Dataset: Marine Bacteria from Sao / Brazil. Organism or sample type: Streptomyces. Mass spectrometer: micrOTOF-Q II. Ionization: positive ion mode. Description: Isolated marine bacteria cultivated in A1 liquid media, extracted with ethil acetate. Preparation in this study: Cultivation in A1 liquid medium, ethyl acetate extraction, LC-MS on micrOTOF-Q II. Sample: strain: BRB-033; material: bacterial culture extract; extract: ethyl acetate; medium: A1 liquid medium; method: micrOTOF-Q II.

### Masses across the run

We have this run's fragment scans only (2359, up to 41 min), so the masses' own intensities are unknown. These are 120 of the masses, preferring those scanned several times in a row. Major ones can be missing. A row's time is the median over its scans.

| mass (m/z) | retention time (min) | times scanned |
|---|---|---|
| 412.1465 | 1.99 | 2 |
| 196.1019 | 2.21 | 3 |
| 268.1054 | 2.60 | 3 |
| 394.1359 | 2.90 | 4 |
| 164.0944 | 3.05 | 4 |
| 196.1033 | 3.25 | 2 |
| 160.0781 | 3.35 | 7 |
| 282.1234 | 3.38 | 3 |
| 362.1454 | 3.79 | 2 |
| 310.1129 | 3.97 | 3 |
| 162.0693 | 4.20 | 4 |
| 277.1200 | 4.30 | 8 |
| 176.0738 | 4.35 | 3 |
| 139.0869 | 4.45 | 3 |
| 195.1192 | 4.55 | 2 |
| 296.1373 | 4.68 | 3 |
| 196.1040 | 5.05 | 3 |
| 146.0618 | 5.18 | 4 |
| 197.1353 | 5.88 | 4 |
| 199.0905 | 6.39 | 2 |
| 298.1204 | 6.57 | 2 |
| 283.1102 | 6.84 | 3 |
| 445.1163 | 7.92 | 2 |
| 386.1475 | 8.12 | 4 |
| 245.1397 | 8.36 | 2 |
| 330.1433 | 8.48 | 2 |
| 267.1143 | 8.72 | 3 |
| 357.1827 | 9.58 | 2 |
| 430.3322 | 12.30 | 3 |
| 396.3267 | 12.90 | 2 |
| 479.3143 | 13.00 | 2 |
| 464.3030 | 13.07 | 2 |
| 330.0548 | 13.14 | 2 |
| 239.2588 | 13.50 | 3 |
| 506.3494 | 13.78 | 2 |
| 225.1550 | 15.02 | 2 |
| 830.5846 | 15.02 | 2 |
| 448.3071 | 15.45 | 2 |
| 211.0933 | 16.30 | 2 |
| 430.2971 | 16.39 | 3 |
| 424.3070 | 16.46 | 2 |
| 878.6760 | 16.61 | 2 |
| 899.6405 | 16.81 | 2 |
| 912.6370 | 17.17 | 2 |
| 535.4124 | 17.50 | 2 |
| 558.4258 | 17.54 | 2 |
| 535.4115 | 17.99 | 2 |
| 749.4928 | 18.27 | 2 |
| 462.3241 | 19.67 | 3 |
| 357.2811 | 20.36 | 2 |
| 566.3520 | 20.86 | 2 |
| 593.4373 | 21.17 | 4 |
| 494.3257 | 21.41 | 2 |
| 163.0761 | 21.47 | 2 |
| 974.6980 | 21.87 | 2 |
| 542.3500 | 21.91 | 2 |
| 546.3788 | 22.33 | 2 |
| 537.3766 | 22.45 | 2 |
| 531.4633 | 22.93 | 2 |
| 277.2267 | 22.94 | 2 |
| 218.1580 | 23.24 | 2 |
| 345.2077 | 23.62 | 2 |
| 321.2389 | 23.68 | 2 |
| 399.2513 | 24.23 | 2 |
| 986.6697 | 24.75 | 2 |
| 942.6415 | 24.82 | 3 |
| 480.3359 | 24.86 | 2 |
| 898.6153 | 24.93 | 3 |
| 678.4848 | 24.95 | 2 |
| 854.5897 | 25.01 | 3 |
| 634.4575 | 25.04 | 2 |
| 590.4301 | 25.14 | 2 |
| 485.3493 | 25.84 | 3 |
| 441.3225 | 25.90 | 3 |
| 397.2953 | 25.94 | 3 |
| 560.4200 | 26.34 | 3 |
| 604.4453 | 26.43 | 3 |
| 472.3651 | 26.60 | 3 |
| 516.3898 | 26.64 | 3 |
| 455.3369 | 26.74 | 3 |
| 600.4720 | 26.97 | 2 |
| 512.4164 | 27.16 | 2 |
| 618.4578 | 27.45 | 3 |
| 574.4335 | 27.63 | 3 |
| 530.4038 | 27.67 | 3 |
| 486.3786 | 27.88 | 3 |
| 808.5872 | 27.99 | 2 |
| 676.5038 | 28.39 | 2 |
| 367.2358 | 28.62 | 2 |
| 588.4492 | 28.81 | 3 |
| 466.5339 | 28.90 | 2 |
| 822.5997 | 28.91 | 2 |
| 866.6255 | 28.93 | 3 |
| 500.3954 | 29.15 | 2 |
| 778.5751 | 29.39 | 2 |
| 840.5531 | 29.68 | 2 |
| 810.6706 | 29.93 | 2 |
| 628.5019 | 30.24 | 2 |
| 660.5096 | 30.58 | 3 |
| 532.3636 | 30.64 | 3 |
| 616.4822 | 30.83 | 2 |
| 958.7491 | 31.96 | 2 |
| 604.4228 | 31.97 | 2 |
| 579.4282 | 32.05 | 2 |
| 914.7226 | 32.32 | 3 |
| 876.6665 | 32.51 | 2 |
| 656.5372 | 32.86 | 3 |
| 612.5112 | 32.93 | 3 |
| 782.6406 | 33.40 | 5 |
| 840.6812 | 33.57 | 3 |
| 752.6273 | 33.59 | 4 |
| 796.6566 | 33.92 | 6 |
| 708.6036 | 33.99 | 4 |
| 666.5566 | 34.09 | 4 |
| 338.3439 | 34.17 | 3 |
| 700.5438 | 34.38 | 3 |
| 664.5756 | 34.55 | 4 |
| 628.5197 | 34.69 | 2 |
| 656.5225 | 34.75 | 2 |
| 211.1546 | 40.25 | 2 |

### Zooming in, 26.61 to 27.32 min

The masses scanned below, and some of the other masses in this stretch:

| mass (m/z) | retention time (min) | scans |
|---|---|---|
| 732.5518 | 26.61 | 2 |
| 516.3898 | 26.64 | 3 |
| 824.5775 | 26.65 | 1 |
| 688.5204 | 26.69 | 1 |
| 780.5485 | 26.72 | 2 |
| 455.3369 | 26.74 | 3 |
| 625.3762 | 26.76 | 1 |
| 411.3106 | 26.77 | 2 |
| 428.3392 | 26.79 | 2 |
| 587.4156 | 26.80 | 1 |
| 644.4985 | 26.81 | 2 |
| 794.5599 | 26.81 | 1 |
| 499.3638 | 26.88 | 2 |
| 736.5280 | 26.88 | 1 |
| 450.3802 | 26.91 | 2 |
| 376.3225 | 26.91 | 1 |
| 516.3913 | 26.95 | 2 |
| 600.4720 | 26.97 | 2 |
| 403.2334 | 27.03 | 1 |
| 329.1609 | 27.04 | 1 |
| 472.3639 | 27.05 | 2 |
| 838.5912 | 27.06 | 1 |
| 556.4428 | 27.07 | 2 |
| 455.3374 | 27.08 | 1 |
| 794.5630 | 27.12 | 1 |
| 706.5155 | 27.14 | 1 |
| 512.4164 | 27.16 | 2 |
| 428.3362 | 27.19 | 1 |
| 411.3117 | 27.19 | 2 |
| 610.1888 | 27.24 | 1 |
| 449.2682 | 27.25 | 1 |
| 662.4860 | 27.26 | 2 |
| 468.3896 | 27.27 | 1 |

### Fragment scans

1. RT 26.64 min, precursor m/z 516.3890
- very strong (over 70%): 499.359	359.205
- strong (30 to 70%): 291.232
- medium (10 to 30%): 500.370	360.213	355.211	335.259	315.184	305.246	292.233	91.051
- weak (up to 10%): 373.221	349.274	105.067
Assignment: Ion C28H54NO7+, likely [M+NH4]+ of C28H50O7; structure open. (p = 0.81).
Assigned peaks: m/z 499.359 C28H51O7+ (NH3 lost); m/z 373.221 C19H33O7+; m/z 359.205 C18H31O7+
Chance of each structure for C28H50O7 [M+NH4]+: CCCCCCCCCCc1ccc(OCCOCCOCCOCCOCCOCCO)cc1: 18%; not listed: 82%

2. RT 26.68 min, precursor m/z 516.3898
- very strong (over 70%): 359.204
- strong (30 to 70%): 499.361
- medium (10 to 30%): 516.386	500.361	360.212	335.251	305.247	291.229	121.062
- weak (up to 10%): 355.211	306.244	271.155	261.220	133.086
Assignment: Ion C28H54NO7+, likely [M+NH4]+ of C28H50O7; structure open. (p = 0.97).
Assigned peaks: m/z 516.386 C28H54NO7+ (precursor); m/z 500.361 C27H50NO7+ (CH4 lost); m/z 499.361 C28H51O7+ (NH3 lost); m/z 359.204 C18H31O7+; m/z 261.220 C18H29O+
Chance of each structure for C28H50O7 [M+NH4]+: CCCCCCCCCCc1ccc(OCCOCCOCCOCCOCCOCCO)cc1: 19%; not listed: 81%

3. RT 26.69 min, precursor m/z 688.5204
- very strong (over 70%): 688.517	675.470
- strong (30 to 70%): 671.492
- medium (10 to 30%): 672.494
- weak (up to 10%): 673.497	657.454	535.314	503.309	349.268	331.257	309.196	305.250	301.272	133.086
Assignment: Ion formula probably C34H74NO12+. A better scan would help confirm this.

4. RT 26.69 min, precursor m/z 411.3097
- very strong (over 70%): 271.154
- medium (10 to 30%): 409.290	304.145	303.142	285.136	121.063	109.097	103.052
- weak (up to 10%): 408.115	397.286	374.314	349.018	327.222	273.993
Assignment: Ranked ion formulas (unconfirmed): C24H43O5+, score 0.17.

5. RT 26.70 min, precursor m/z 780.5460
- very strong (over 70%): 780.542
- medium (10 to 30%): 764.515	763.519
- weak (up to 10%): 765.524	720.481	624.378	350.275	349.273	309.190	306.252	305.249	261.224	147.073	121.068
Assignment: The ion is C40H78NO13+. A better scan would help confirm this. (p = 0.93).
Assigned peaks: m/z 780.542 C40H78NO13+ (precursor); m/z 764.515 C39H74NO13+ (CH4 lost); m/z 763.519 C40H75O13+ (NH3 lost); m/z 720.481 C37H70NO12+ (C3H8O lost); m/z 349.273 C22H37O3+; m/z 309.190 C14H29O7+; m/z 305.249 C20H33O2+

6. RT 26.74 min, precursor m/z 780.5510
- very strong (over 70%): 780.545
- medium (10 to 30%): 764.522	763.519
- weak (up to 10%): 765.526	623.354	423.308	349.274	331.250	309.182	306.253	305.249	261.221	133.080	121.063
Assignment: Ion C40H78NO13+, likely [M+NH4]+ of C40H74O13; structure open. (p = 0.87).
Assigned peaks: m/z 780.545 C40H78NO13+ (precursor); m/z 763.519 C40H75O13+ (NH3 lost); m/z 623.354 C30H55O13+; m/z 423.308 C25H43O5+; m/z 349.274 C22H37O3+; m/z 309.182 C21H25O2+; m/z 305.249 C20H33O2+; m/z 261.221 C18H29O+; m/z 121.063 C8H9O+
Chance of each structure for C40H74O13 [M+NH4]+: CCCCCCCCCCc1ccc(OCCOCCOCCOCCOCCOCCOCCOCCOCCOCCOCCOCCO)cc1 (in silico): 14%; CCCCCCCCCc1cc(C)ccc1OCCOCCOCCOCCOCCOCCOCCOCCOCCOCCOCCOCCO: 4%; not listed: 82%

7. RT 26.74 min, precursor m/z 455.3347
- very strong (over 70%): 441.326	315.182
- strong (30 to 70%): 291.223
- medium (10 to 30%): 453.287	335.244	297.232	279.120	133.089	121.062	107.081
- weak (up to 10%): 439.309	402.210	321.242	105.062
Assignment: Ion formula probably C26H47O6+. Another ion of the same compound would help confirm this. Some main peaks are unassigned, so the spectrum may be mixed.

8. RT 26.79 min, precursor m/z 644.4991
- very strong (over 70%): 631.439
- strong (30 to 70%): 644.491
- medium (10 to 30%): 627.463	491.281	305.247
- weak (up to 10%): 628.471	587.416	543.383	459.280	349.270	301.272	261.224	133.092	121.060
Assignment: Ion formula probably C32H70NO11+. A better scan would help confirm this. Some main peaks are unassigned, so the spectrum may be mixed.

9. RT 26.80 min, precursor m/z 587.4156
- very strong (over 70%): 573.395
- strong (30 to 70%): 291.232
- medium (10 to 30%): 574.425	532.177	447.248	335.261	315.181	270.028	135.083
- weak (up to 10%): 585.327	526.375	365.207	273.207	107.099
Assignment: Ion formula probably C32H59O9+. Another ion of the same compound would help confirm this. (p = 0.51).
Assigned peaks: m/z 573.395 C31H57O9+ (CH2 lost); m/z 315.181 C16H27O6+; m/z 291.232 C19H31O2+; m/z 273.207 C15H29O4+

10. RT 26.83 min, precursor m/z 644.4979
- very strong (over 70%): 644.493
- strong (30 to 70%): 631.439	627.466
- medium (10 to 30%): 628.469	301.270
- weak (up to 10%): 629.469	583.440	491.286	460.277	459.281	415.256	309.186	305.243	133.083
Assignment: Ion C32H70NO11+, likely [M+NH4]+ of C32H66O11; structure open. (p = 0.76).
Assigned peaks: m/z 644.493 C32H70NO11+ (precursor); m/z 627.466 C32H67O11+ (NH3 lost); m/z 583.440 C30H63O10+ (C2H7NO lost); m/z 460.277 C19H42NO11+; m/z 459.281 C20H43O11+; m/z 415.256 C18H39O10+; m/z 305.243 C20H33O2+; m/z 301.270 C18H37O3+
Chance of each structure for C32H66O11 [M+NH4]+: CCCCCCCCCCCCOCCOCCOCCOCCOCCOCCOCCOCCOCCOCCO: 49%; not listed: 51%

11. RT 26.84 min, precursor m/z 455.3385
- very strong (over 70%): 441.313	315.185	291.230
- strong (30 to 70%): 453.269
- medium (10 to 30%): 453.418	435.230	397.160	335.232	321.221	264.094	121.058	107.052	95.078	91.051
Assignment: Ion formula probably C26H47O6+. Another ion of the same compound would help confirm this. Some main peaks are unassigned, so the spectrum may be mixed.

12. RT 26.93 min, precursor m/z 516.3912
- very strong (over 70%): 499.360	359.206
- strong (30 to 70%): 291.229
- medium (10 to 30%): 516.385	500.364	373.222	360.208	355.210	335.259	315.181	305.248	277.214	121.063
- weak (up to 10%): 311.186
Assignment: Ion C28H54NO7+, likely [M+NH4]+ of C28H50O7; structure open. (p = 0.82).
Assigned peaks: m/z 516.385 C28H54NO7+ (precursor); m/z 499.360 C28H51O7+ (NH3 lost); m/z 373.222 C19H33O7+; m/z 359.206 C18H31O7+; m/z 315.181 C16H27O6+; m/z 277.214 C18H29O2+; m/z 121.063 C8H9O+
Chance of each structure for C28H50O7 [M+NH4]+: CCCCCCCCCCc1ccc(OCCOCCOCCOCCOCCOCCO)cc1: 18%; not listed: 82%

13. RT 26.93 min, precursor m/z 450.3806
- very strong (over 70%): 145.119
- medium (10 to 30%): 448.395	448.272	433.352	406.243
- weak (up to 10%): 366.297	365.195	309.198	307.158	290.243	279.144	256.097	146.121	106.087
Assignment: Precursor loses NH3 to 433.352. Fragments with one fitting formula: 106.087 C4H12NO2+.

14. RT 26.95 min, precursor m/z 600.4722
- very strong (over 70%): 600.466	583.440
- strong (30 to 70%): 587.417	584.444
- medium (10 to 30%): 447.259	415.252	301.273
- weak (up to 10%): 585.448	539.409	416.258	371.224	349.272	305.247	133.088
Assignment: [M+NH4]+ of C30H62O10; probably Polidocanol, CCCCCCCCCCCCOCCOCCOCCOCCOCCOCCOCCOCCOCCO or a near isomer. (p = 0.72). Likely class: Organooxygen compounds.
Assigned peaks: m/z 600.466 C30H66NO10+ (precursor); m/z 583.440 C30H63O10+ (NH3 lost); m/z 539.409 C28H59O9+ (C2H7NO lost); m/z 415.252 C18H39O10+; m/z 371.224 C16H35O9+; m/z 305.247 C20H33O2+; m/z 301.273 C18H37O3+

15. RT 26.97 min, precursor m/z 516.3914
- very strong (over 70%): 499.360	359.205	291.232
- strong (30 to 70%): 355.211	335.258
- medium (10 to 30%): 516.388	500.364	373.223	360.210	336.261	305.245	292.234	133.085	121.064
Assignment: Ion C28H54NO7+, likely [M+NH4]+ of C28H50O7; structure open.

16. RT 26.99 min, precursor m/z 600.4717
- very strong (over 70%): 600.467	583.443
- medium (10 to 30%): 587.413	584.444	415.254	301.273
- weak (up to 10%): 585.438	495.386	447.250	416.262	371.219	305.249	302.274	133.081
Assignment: [M+NH4]+ of C30H62O10; probably Polidocanol, CCCCCCCCCCCCOCCOCCOCCOCCOCCOCCOCCOCCOCCO or a near isomer. (p = 0.71). Likely class: Organooxygen compounds.
Assigned peaks: m/z 600.467 C30H66NO10+ (precursor); m/z 583.443 C30H63O10+ (NH3 lost); m/z 495.386 C26H55O8+; m/z 415.254 C18H39O10+; m/z 305.249 C20H33O2+; m/z 301.273 C18H37O3+

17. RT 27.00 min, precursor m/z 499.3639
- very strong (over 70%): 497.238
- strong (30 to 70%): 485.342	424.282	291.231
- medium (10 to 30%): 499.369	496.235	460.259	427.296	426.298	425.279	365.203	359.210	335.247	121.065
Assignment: Elutes with scan 12, and together they fit one molecule, C28H50O7, as [M+NH4]+ there and [M+H]+ here. The ion is then C28H51O7+.

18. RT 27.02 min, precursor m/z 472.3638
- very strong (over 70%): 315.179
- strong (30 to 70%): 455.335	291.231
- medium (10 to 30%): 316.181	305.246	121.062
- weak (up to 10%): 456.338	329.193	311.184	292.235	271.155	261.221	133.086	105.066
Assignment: Ion C26H50NO6+, likely [M+NH4]+ of C26H46O6; structure open. (p = 0.77).
Assigned peaks: m/z 455.335 C26H47O6+ (NH3 lost); m/z 329.193 C17H29O6+; m/z 315.179 C16H27O6+; m/z 271.155 C14H23O5+

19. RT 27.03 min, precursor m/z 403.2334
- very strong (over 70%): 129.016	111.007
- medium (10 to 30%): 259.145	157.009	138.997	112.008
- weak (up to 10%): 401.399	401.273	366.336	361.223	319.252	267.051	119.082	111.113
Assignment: Ion C20H35O8+, likely [M+H]+ of C20H34O8; structure open. (p = 0.87). Likely class: Carboxylic acids and derivatives.
Assigned peaks: m/z 361.223 C18H33O7+ (C2H2O lost); m/z 129.016 C5H5O4+; m/z 111.007 C5H3O3+

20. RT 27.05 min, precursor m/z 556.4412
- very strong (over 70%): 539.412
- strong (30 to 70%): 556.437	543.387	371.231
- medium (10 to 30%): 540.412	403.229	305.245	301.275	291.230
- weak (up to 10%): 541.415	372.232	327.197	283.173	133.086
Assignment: [M+NH4]+ of C28H58O9; a weak lead is Octaethylene glycol monododecyl ether, CCCCCCCCCCCCOCCOCCOCCOCCOCCOCCOCCOCCO or something close to it. (p = 0.65). Likely class: Organooxygen compounds.
Assigned peaks: m/z 556.437 C28H62NO9+ (precursor); m/z 539.412 C28H59O9+ (NH3 lost); m/z 327.197 C14H31O8+; m/z 305.245 C20H33O2+; m/z 291.230 C19H31O2+; m/z 283.173 C12H27O7+; m/z 133.086 C6H13O3+

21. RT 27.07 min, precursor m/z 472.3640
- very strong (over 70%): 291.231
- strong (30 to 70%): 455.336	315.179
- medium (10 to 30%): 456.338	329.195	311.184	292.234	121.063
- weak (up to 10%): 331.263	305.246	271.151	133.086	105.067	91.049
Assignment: Ion C26H50NO6+, likely [M+NH4]+ of C26H46O6; structure open. Some main peaks are unassigned, so the spectrum may be mixed.

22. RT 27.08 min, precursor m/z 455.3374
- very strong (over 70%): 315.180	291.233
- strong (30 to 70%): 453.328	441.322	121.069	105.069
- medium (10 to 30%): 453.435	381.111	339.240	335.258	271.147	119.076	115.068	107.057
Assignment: Comes out with scan 18, and the two masses fit one molecule, C26H46O6, as [M+NH4]+ there and [M+H]+ here. That would make the ion C26H47O6+.
Assigned peaks: m/z 441.322 C25H45O6+ (CH2 lost); m/z 335.258 C21H35O3+; m/z 315.180 C16H27O6+; m/z 291.233 C19H31O2+; m/z 105.069 C8H9+

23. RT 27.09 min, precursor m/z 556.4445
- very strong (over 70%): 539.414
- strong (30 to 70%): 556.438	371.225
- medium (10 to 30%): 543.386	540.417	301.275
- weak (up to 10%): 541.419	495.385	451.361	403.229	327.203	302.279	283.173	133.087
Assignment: [M+NH4]+ of C28H58O9; a weak lead is Octaethylene glycol monododecyl ether, CCCCCCCCCCCCOCCOCCOCCOCCOCCOCCOCCOCCO or something close to it. (p = 0.67). Likely class: Organooxygen compounds.
Assigned peaks: m/z 556.438 C28H62NO9+ (precursor); m/z 539.414 C28H59O9+ (NH3 lost); m/z 495.385 C26H55O8+ (C2H7NO lost); m/z 451.361 C24H51O7+; m/z 371.225 C16H35O9+; m/z 327.203 C14H31O8+; m/z 283.173 C12H27O7+; m/z 133.087 C6H13O3+

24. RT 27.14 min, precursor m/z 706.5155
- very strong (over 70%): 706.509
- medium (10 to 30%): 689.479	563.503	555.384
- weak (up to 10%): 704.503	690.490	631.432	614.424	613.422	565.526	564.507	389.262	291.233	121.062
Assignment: Precursor loses NH3 to 689.479.

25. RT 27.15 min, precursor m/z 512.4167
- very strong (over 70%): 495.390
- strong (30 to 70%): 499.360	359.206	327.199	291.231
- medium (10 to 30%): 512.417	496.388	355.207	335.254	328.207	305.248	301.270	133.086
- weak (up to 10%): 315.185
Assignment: The ion is C26H58NO8+. A better scan would help confirm this.

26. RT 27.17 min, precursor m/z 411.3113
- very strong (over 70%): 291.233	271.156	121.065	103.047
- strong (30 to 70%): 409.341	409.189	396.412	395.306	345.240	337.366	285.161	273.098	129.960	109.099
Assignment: Ion formula probably C24H43O5+. Another ion of the same compound would help confirm this. Some main peaks are unassigned, so the spectrum may be mixed.

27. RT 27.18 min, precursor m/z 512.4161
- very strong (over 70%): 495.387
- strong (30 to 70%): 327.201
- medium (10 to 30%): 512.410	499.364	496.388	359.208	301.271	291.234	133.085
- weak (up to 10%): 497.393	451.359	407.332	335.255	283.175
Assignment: [M+NH4]+ of C26H54O8; a weak lead is Dodecylheptaglycol, CCCCCCCCCCCCOCCOCCOCCOCCOCCOCCOCCO or something close to it. (p = 0.57). Likely class: Organooxygen compounds.
Assigned peaks: m/z 512.410 C26H58NO8+ (precursor); m/z 495.387 C26H55O8+ (NH3 lost); m/z 451.359 C24H51O7+ (C2H7NO lost); m/z 407.332 C22H47O6+; m/z 327.201 C14H31O8+; m/z 283.175 C12H27O7+; m/z 133.085 C6H13O3+

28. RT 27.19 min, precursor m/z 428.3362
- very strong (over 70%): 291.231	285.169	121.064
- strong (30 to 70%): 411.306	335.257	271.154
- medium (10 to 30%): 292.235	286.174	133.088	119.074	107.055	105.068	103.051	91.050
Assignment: Ion formula probably C24H46NO5+. (p = 0.82).
Assigned peaks: m/z 411.306 C24H43O5+ (NH3 lost); m/z 335.257 C21H35O3+; m/z 285.169 C15H25O5+; m/z 271.154 C14H23O5+; m/z 121.064 C8H9O+; m/z 105.068 C8H9+

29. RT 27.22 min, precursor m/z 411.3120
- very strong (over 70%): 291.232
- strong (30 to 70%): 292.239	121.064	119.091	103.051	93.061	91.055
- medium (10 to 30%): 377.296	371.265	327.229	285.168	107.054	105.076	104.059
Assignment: Ion formula probably C24H43O5+. Another ion of the same compound would help confirm this.

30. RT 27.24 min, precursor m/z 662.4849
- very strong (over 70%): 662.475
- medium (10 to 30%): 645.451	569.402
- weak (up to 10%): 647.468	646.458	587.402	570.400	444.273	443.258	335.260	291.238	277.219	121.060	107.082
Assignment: Ion formula probably C35H68NO10+. A better scan would help confirm this. (p = 0.81).
Assigned peaks: m/z 645.451 C35H65O10+ (NH3 lost); m/z 569.402 C32H57O8+; m/z 444.273 C19H42NO10+

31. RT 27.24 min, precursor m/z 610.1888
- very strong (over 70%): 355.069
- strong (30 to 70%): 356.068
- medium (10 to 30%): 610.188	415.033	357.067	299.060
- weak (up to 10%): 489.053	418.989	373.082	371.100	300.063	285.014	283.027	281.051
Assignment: Reads as siloxane background ion. (p = 0.95)

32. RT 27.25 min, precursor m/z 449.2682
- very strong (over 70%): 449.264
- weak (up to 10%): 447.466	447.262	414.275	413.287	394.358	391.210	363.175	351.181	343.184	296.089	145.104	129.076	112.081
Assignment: Ion formula probably C24H42KO5+. Another ion of the same compound would help confirm this.

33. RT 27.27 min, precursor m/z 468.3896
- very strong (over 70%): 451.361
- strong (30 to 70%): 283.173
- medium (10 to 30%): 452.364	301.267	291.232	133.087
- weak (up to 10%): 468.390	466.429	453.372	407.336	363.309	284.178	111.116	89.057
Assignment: [M+NH4]+ of C24H50O7; a weak lead is Hexaethylene glycol monododecyl ether, CCCCCCCCCCCCOCCOCCOCCOCCOCCOCCO or something close to it. (p = 0.66).
Assigned peaks: m/z 468.390 C24H54NO7+ (precursor); m/z 451.361 C24H51O7+ (NH3 lost); m/z 407.336 C22H47O6+ (C2H7NO lost); m/z 363.309 C20H43O5+; m/z 283.173 C12H27O7+; m/z 111.116 C8H15+

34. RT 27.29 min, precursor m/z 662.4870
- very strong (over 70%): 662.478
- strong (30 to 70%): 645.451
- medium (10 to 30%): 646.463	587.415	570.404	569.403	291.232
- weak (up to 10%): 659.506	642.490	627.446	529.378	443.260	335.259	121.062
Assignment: Ion C35H68NO10+, likely [M+NH4]+ of C35H64O10; structure open. (p = 0.74).
Assigned peaks: m/z 662.478 C35H68NO10+ (precursor); m/z 645.451 C35H65O10+ (NH3 lost); m/z 627.446 C35H63O9+ (H2O + NH3 lost); m/z 587.415 C32H59O9+ (C3H9NO lost); m/z 569.403 C32H57O8+; m/z 335.259 C21H35O3+; m/z 291.232 C19H31O2+

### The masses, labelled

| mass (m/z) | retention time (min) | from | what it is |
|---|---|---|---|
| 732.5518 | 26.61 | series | probably an ethoxylated polymer, one of a series 44.026 Da apart in neutral mass |
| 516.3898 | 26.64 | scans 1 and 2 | probably C28H50O7 [M+NH4]+, in a PEG-type series, so probably a contaminant |
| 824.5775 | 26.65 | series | probably an ethoxylated polymer, one of a series 44.026 Da apart in neutral mass |
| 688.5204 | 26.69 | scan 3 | tentatively C34H74NO12+, in a PEG-type series, so probably a contaminant |
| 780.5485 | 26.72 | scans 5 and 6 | probably C40H74O13 [M+NH4]+, in a PEG-type series, so probably a contaminant |
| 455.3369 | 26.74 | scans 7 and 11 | tentatively C26H47O6+ (the spectrum may be mixed) |
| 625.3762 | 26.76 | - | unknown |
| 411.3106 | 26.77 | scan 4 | unknown |
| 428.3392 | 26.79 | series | probably an ethoxylated polymer, one of a series 44.026 Da apart in neutral mass |
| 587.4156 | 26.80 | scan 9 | tentatively C32H59O9+ |
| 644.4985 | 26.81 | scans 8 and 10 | probably C32H66O11 [M+NH4]+, in a PEG-type series, so probably a contaminant |
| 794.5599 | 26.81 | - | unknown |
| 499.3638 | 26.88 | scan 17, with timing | probably [M+H]+ of the molecule that gives 516.3913 (C28H50O7), in a PEG-type series, so probably a contaminant |
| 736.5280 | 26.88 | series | probably an ethoxylated polymer, one of a series 44.026 Da apart in neutral mass |
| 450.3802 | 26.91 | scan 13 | unknown |
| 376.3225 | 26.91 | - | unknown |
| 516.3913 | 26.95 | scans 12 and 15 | probably C28H50O7 [M+NH4]+, in a PEG-type series, so probably a contaminant |
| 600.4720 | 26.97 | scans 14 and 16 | likely Polidocanol or an isomer, C30H62O10 [M+NH4]+, usually a lab contaminant |
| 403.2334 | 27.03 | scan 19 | probably C20H34O8 [M+H]+ |
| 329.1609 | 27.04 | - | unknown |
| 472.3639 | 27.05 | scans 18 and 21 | probably C26H46O6 [M+NH4]+, in a PEG-type series, so probably a contaminant |
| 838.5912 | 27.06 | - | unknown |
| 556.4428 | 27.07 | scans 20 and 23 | tentatively Octaethylene glycol monododecyl ether or an isomer, C28H58O9 [M+NH4]+, usually a lab contaminant |
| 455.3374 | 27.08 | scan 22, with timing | probably [M+H]+ of the molecule that gives 472.3639 (C26H46O6), in a PEG-type series, so probably a contaminant |
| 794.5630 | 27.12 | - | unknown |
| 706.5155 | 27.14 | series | probably an ethoxylated polymer, one of a series 44.026 Da apart in neutral mass |
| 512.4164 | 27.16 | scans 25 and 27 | tentatively Dodecylheptaglycol or an isomer, C26H54O8 [M+NH4]+, usually a lab contaminant |
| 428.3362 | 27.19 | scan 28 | tentatively C24H46NO5+ |
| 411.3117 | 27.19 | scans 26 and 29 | tentatively C24H43O5+ (the spectrum may be mixed) |
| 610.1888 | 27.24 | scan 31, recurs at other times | probably a siloxane background ion (perhaps background, or a peak's tail) |
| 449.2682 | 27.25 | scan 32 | tentatively C24H42KO5+ |
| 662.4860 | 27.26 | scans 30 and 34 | probably C35H64O10 [M+NH4]+, in a PEG-type series, so probably a contaminant |
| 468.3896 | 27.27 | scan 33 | tentatively Hexaethylene glycol monododecyl ether or an isomer, C24H50O7 [M+NH4]+, usually a lab contaminant |

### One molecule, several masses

- At 26.95 min, 2 masses probably come from one molecule, C28H50O7, in a PEG-type series, so probably a contaminant: 516.3913 [M+NH4]+ and 499.3638 [M+H]+.
- At 27.05 min, 2 masses probably come from one molecule, C26H46O6, in a PEG-type series, so probably a contaminant: 472.3639 [M+NH4]+ and 455.3374 [M+H]+.